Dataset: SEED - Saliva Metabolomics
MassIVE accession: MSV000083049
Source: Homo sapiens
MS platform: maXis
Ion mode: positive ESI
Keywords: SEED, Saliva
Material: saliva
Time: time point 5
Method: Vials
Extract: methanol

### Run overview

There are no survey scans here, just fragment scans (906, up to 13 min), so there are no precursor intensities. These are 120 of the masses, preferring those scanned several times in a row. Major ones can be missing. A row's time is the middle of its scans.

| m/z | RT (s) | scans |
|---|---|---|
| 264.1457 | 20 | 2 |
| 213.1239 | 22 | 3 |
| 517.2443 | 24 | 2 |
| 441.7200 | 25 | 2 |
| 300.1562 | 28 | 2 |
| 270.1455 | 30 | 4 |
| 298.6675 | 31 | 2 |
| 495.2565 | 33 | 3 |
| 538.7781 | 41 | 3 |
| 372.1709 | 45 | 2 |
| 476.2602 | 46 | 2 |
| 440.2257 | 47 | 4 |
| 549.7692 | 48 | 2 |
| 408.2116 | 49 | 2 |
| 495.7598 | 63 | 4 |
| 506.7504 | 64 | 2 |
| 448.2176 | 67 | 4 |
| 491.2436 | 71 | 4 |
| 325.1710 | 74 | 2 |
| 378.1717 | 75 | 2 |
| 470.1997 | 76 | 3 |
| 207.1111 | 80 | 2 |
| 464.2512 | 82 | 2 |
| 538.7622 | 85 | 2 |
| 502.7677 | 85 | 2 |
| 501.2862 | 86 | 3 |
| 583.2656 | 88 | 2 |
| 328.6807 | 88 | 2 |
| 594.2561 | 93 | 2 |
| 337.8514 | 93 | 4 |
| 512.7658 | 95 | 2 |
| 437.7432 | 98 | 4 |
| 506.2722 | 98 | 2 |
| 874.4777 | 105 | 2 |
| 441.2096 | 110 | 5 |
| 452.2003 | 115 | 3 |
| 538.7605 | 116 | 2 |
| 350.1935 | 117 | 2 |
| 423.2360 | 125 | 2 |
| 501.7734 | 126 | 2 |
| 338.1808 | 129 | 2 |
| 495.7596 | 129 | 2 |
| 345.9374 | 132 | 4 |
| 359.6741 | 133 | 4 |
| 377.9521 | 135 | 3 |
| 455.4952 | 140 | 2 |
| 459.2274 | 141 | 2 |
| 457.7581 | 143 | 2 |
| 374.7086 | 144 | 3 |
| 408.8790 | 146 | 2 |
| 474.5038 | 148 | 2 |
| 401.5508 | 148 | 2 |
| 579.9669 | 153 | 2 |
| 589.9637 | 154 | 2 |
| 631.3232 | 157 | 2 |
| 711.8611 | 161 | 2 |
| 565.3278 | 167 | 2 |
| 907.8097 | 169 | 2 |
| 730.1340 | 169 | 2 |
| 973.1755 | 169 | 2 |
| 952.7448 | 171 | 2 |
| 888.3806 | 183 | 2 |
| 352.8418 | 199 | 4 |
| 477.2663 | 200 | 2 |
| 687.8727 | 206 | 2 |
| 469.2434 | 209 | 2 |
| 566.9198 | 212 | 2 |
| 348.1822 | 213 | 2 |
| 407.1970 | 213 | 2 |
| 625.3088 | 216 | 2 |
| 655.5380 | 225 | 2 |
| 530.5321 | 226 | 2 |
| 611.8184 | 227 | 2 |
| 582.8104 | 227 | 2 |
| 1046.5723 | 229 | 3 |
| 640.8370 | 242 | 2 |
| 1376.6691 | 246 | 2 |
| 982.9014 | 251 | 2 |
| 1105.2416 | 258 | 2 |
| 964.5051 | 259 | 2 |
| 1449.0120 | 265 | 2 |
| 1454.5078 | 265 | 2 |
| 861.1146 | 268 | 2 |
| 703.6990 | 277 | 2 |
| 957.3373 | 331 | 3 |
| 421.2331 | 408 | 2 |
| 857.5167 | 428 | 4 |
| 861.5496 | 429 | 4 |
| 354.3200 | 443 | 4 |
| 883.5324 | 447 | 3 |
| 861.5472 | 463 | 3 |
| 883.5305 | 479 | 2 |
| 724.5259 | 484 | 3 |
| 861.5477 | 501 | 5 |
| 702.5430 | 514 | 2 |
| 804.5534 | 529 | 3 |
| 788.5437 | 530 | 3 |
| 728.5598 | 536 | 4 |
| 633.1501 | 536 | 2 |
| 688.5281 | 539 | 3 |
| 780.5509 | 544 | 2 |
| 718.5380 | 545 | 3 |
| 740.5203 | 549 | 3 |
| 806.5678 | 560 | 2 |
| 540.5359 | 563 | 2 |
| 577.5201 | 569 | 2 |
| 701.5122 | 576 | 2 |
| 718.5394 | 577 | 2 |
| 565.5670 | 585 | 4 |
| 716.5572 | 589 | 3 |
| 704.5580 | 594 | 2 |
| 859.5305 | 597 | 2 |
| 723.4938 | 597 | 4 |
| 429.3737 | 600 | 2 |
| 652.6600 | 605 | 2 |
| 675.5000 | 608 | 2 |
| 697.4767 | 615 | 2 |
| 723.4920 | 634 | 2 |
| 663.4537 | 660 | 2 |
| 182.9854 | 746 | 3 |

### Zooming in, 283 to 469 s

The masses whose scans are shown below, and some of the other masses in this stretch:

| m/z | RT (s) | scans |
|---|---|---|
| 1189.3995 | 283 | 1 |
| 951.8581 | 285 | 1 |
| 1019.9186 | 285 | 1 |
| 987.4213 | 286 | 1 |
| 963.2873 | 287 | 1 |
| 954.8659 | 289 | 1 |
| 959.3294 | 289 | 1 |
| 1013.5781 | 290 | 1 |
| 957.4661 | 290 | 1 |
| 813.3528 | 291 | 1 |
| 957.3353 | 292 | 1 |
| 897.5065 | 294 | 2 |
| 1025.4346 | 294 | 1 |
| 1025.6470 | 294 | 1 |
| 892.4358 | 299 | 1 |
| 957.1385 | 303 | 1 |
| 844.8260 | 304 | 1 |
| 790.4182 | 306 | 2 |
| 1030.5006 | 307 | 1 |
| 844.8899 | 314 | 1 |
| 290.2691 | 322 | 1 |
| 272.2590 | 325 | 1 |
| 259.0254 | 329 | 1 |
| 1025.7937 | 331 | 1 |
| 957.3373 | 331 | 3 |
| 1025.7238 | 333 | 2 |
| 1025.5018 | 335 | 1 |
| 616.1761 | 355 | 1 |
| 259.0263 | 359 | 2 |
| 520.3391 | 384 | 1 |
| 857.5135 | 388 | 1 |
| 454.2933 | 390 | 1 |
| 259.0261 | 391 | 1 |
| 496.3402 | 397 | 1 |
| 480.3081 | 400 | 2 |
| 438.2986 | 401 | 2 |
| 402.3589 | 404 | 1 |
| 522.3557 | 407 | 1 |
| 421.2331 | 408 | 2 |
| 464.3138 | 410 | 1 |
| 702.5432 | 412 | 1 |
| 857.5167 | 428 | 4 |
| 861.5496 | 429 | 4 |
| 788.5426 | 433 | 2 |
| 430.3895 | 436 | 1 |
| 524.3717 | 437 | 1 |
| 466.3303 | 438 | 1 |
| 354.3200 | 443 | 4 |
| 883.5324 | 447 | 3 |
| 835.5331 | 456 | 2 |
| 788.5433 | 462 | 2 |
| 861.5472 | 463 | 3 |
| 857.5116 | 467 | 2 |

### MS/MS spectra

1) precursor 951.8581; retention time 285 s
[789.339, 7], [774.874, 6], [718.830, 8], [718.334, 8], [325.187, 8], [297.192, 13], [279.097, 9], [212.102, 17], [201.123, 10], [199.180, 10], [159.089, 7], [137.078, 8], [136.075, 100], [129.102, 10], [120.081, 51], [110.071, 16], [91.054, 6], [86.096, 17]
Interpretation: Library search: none. No formula scored well. By mass alone: 120.081 C8H10N+, 86.096 C5H12N+.

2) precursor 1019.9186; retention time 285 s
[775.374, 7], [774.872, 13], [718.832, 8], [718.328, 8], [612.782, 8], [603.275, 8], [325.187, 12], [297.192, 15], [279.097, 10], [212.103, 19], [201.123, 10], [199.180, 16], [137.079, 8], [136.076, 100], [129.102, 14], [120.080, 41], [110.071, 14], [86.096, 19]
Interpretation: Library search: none. No formula scored well. By mass alone: 120.080 C8H10N+, 86.096 C5H12N+.

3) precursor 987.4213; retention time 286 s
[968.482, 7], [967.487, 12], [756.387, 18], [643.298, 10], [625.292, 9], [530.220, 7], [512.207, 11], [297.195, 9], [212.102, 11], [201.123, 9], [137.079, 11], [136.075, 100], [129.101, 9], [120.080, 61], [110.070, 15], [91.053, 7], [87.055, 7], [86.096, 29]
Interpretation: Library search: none. No formula scored well. By mass alone: 120.080 C8H10N+, 87.055 C3H7N2O+, 86.096 C5H12N+.

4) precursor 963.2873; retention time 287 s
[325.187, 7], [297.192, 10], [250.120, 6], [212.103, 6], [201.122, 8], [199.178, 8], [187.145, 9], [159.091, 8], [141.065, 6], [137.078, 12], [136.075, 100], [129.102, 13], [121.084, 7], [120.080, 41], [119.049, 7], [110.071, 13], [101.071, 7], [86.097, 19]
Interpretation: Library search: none. No formula scored well. By mass alone: 159.091 C10H11N2+, 101.071 C4H9N2O+, 86.097 C5H12N+.

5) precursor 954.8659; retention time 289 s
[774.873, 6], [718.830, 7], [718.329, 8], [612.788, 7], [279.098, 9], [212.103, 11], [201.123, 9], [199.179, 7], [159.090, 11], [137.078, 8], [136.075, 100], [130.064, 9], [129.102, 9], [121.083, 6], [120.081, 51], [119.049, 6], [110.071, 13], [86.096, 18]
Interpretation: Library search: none. No formula scored well. By mass alone: 120.081 C8H10N+, 86.096 C5H12N+.

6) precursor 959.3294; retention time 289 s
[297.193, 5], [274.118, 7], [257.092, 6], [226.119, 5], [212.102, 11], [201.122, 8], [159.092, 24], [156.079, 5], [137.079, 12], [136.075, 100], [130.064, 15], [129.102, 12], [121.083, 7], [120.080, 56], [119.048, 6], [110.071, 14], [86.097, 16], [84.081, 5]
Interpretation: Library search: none. No formula scored well. By mass alone: 159.092 C10H11N2+, 120.080 C8H10N+, 86.097 C5H12N+, 84.081 C5H10N+.

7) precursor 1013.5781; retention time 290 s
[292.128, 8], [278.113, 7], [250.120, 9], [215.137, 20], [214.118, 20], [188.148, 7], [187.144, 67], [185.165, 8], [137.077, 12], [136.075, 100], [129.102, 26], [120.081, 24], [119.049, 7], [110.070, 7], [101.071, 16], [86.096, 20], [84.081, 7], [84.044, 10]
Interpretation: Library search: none. No formula scored well. By mass alone: 120.081 C8H10N+, 101.071 C4H9N2O+, 86.096 C5H12N+, 84.081 C5H10N+, 84.044 C4H6NO+.

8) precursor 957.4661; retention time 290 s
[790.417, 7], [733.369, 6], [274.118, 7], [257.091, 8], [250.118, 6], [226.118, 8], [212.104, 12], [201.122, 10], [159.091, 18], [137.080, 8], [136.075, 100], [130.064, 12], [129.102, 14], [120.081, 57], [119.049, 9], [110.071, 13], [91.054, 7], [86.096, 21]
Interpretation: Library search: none. No formula scored well. By mass alone: 120.081 C8H10N+, 91.054 C7H7+, 86.096 C5H12N+.

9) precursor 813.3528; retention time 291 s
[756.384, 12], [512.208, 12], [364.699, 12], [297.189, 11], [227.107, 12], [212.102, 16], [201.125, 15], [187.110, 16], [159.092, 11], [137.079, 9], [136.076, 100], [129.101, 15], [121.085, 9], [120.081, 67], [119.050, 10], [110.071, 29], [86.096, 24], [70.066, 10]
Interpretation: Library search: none. No formula scored well. By mass alone: 159.092 C10H11N2+, 120.081 C8H10N+, 86.096 C5H12N+, 70.066 C4H8N+.

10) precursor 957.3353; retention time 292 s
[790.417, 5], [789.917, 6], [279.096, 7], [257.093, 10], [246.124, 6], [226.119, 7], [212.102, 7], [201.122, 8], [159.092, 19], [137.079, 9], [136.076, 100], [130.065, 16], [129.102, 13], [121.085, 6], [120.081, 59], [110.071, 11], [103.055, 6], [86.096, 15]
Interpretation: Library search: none. No formula scored well. By mass alone: 130.065 C9H8N+, 120.081 C8H10N+, 103.055 C8H7+, 86.096 C5H12N+.

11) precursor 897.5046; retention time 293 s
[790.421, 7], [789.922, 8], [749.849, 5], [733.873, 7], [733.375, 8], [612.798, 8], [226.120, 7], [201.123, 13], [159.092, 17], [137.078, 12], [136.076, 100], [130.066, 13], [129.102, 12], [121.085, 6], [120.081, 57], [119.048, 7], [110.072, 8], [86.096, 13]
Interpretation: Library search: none. No formula scored well. By mass alone: 130.066 C9H8N+, 120.081 C8H10N+, 86.096 C5H12N+.

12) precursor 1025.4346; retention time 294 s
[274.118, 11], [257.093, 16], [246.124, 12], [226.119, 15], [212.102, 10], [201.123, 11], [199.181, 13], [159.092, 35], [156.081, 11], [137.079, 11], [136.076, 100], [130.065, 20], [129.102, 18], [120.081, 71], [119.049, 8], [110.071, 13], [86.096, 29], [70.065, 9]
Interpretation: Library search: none. No formula scored well. By mass alone: 156.081 C11H10N+, 130.065 C9H8N+, 120.081 C8H10N+, 86.096 C5H12N+, 70.065 C4H8N+.

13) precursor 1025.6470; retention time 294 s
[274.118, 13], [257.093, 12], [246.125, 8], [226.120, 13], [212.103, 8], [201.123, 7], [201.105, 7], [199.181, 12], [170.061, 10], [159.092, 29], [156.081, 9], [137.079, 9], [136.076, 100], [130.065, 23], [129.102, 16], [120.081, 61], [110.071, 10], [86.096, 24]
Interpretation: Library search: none. No formula scored well. By mass alone: 156.081 C11H10N+, 130.065 C9H8N+, 120.081 C8H10N+, 86.096 C5H12N+.

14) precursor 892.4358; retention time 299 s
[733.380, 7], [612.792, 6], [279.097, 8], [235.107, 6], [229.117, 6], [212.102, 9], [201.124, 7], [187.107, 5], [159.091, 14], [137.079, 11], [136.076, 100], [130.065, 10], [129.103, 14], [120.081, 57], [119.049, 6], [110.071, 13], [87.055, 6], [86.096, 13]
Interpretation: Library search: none. No formula scored well. By mass alone: 159.091 C10H11N2+, 130.065 C9H8N+, 120.081 C8H10N+, 87.055 C3H7N2O+, 86.096 C5H12N+.

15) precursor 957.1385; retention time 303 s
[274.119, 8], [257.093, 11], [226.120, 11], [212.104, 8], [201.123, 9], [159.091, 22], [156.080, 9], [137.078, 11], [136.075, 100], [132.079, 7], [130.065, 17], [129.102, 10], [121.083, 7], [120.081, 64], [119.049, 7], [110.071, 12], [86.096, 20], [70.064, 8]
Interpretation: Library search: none. No formula scored well. By mass alone: 159.091 C10H11N2+, 156.080 C11H10N+, 130.065 C9H8N+, 120.081 C8H10N+, 86.096 C5H12N+, 70.064 C4H8N+.

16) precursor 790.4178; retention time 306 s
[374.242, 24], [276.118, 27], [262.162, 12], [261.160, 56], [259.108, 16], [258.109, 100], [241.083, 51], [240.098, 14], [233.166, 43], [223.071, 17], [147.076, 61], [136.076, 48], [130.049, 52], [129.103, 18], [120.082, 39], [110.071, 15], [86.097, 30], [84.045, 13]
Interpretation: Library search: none. No formula scored well. By mass alone: 147.076 C5H11N2O3+, 120.082 C8H10N+, 86.097 C5H12N+, 84.045 C4H6NO+.

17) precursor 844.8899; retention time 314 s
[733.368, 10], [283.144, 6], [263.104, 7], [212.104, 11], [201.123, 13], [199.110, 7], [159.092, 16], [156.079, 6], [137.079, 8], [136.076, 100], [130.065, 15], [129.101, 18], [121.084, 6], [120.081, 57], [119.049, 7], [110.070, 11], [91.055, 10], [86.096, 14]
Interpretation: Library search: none. No formula scored well. By mass alone: 159.092 C10H11N2+, 130.065 C9H8N+, 120.081 C8H10N+, 91.055 C7H7+, 86.096 C5H12N+.

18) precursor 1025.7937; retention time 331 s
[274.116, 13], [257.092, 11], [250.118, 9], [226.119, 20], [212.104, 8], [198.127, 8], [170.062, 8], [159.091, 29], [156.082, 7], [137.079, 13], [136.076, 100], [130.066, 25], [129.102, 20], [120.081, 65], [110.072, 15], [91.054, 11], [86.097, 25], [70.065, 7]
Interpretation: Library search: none. No formula scored well. By mass alone: 156.082 C11H10N+, 130.066 C9H8N+, 120.081 C8H10N+, 91.054 C7H7+, 86.097 C5H12N+, 70.065 C4H8N+.

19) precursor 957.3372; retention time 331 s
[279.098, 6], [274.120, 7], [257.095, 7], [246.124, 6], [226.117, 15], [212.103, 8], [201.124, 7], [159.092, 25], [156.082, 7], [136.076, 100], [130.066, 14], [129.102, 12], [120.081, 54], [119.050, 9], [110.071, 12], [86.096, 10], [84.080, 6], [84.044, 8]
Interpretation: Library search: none. No formula scored well. By mass alone: 130.066 C9H8N+, 120.081 C8H10N+, 86.096 C5H12N+, 84.080 C5H10N+, 84.044 C4H6NO+.

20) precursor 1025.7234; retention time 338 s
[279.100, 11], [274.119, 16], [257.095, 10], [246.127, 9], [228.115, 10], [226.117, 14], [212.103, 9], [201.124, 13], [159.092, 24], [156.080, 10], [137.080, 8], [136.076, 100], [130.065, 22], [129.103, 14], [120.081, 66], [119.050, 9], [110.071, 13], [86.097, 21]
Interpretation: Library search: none. No formula scored well. By mass alone: 130.065 C9H8N+, 129.103 C6H13N2O+, 120.081 C8H10N+, 86.097 C5H12N+.

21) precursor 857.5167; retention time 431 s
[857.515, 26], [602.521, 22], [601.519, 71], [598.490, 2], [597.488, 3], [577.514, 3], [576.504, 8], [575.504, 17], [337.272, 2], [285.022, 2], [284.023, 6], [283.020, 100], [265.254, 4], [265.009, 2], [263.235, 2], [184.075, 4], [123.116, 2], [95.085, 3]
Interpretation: Ion C43H79NaO13P+, likely [M+Na]+ of C43H79O13P; structure open. Confidence 0.97.

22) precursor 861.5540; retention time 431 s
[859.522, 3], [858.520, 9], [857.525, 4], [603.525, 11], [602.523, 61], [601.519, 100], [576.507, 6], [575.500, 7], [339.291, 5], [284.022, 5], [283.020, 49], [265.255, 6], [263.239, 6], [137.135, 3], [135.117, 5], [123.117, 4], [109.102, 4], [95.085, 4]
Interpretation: Ion C45H82O13P+, likely [M+H]+ of C45H81O13P; structure open. Confidence 0.83.
Assigned peaks:
- 601.519 C39H69O4+
- 575.500 C37H67O4+
- 339.291 C21H39O3+
- 283.020 C8H12O9P+
- 263.239 C18H31O+
- 135.117 C10H15+
- 109.102 C8H13+
- 95.085 C7H11+

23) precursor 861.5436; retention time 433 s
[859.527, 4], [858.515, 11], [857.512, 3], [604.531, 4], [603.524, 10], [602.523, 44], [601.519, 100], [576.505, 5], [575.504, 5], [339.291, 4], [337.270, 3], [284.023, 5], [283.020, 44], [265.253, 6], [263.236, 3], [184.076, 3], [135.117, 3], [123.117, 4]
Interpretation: Ion C45H82O13P+, likely [M+H]+ of C45H81O13P; structure open. Confidence 0.84.
Assigned peaks:
- 601.519 C39H69O4+
- 575.504 C37H67O4+
- 339.291 C21H39O3+
- 283.020 C8H12O9P+
- 265.253 C18H33O+
- 123.117 C9H15+

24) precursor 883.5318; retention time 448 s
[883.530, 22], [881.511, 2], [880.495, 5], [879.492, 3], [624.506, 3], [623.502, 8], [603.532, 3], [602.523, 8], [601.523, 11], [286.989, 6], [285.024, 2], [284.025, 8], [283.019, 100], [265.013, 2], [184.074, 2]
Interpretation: Ion C45H81NaO13P+, likely [M+Na]+ of C45H81O13P; structure open. Confidence 0.93.
Assigned peaks:
- 883.530 C45H81NaO13P+ precursor
- 601.523 C39H69O4+

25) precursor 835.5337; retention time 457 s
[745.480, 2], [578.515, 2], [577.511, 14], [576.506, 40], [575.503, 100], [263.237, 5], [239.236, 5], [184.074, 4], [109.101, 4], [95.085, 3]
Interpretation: Ion C43H80O13P+, likely [M+H]+ of C43H79O13P; structure open. Confidence 0.94.
Assigned peaks:
- 575.503 C37H67O4+
- 263.237 C18H31O+
- 239.236 C16H31O+
- 109.101 C8H13+

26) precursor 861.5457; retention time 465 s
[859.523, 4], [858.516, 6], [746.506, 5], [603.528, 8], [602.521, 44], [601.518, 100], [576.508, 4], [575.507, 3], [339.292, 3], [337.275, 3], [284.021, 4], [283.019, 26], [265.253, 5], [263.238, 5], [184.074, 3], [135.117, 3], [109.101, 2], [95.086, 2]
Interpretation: Ion C45H82O13P+, likely [M+H]+ of C45H81O13P; structure open. Confidence 0.84.
Assigned peaks:
- 601.518 C39H69O4+
- 265.253 C18H33O+
- 263.238 C18H31O+

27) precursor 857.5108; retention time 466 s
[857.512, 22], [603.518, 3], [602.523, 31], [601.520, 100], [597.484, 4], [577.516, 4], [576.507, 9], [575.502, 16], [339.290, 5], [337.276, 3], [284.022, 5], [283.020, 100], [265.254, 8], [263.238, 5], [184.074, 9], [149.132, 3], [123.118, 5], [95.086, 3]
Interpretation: Ion C43H79NaO13P+, likely [M+Na]+ of C43H79O13P; structure open. Confidence 0.95. Likely class: Glycerophospholipids.
Assigned peaks:
- 857.512 C43H79NaO13P+ precursor
- 265.254 C18H33O+
- 263.238 C18H31O+
- 123.118 C9H15+

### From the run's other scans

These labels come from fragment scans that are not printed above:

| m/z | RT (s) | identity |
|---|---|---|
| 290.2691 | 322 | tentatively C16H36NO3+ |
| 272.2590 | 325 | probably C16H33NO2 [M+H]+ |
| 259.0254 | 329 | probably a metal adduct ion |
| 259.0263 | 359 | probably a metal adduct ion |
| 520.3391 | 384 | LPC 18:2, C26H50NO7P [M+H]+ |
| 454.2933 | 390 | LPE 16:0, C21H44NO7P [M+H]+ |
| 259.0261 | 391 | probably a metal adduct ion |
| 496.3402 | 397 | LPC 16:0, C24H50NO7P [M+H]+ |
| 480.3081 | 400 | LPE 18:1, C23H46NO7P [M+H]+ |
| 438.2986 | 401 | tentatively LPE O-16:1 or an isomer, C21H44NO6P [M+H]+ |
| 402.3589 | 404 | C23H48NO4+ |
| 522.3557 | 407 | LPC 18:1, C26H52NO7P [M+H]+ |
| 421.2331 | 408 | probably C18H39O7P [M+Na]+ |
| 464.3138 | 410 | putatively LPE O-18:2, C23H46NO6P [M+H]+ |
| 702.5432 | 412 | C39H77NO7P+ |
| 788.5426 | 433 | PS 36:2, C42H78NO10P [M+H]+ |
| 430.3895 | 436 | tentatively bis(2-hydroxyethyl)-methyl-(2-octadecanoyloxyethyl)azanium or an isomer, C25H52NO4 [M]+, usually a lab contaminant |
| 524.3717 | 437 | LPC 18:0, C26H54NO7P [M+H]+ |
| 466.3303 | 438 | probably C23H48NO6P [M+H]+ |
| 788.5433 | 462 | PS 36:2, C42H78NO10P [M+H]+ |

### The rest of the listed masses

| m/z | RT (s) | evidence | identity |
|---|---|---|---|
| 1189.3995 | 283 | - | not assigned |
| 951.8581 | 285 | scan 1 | not assigned |
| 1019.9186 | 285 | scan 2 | not assigned |
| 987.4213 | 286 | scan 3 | not assigned |
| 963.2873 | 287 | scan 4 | not assigned |
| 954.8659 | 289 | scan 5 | not assigned |
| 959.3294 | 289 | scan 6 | not assigned |
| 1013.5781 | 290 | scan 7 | not assigned |
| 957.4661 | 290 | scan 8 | not assigned |
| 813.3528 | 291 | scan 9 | not assigned |
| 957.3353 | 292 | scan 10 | not assigned |
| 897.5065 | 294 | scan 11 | not assigned |
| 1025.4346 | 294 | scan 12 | not assigned |
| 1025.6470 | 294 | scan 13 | not assigned |
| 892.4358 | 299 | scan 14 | not assigned |
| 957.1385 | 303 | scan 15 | not assigned |
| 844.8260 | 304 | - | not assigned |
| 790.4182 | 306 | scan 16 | not assigned |
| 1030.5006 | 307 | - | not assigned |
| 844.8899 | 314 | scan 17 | not assigned |
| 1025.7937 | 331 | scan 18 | not assigned |
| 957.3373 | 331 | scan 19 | not assigned |
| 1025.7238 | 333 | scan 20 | not assigned |
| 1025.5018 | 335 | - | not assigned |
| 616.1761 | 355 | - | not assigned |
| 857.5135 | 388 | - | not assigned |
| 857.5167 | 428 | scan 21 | probably C43H79O13P [M+Na]+ |
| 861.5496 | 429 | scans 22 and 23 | probably C45H81O13P [M+H]+ |
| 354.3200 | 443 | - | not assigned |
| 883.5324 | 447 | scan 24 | probably C45H81O13P [M+Na]+ |
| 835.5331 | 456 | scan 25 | probably C43H79O13P [M+H]+ |
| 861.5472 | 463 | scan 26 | probably C45H81O13P [M+H]+ |
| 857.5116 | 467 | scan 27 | probably C43H79O13P [M+Na]+ |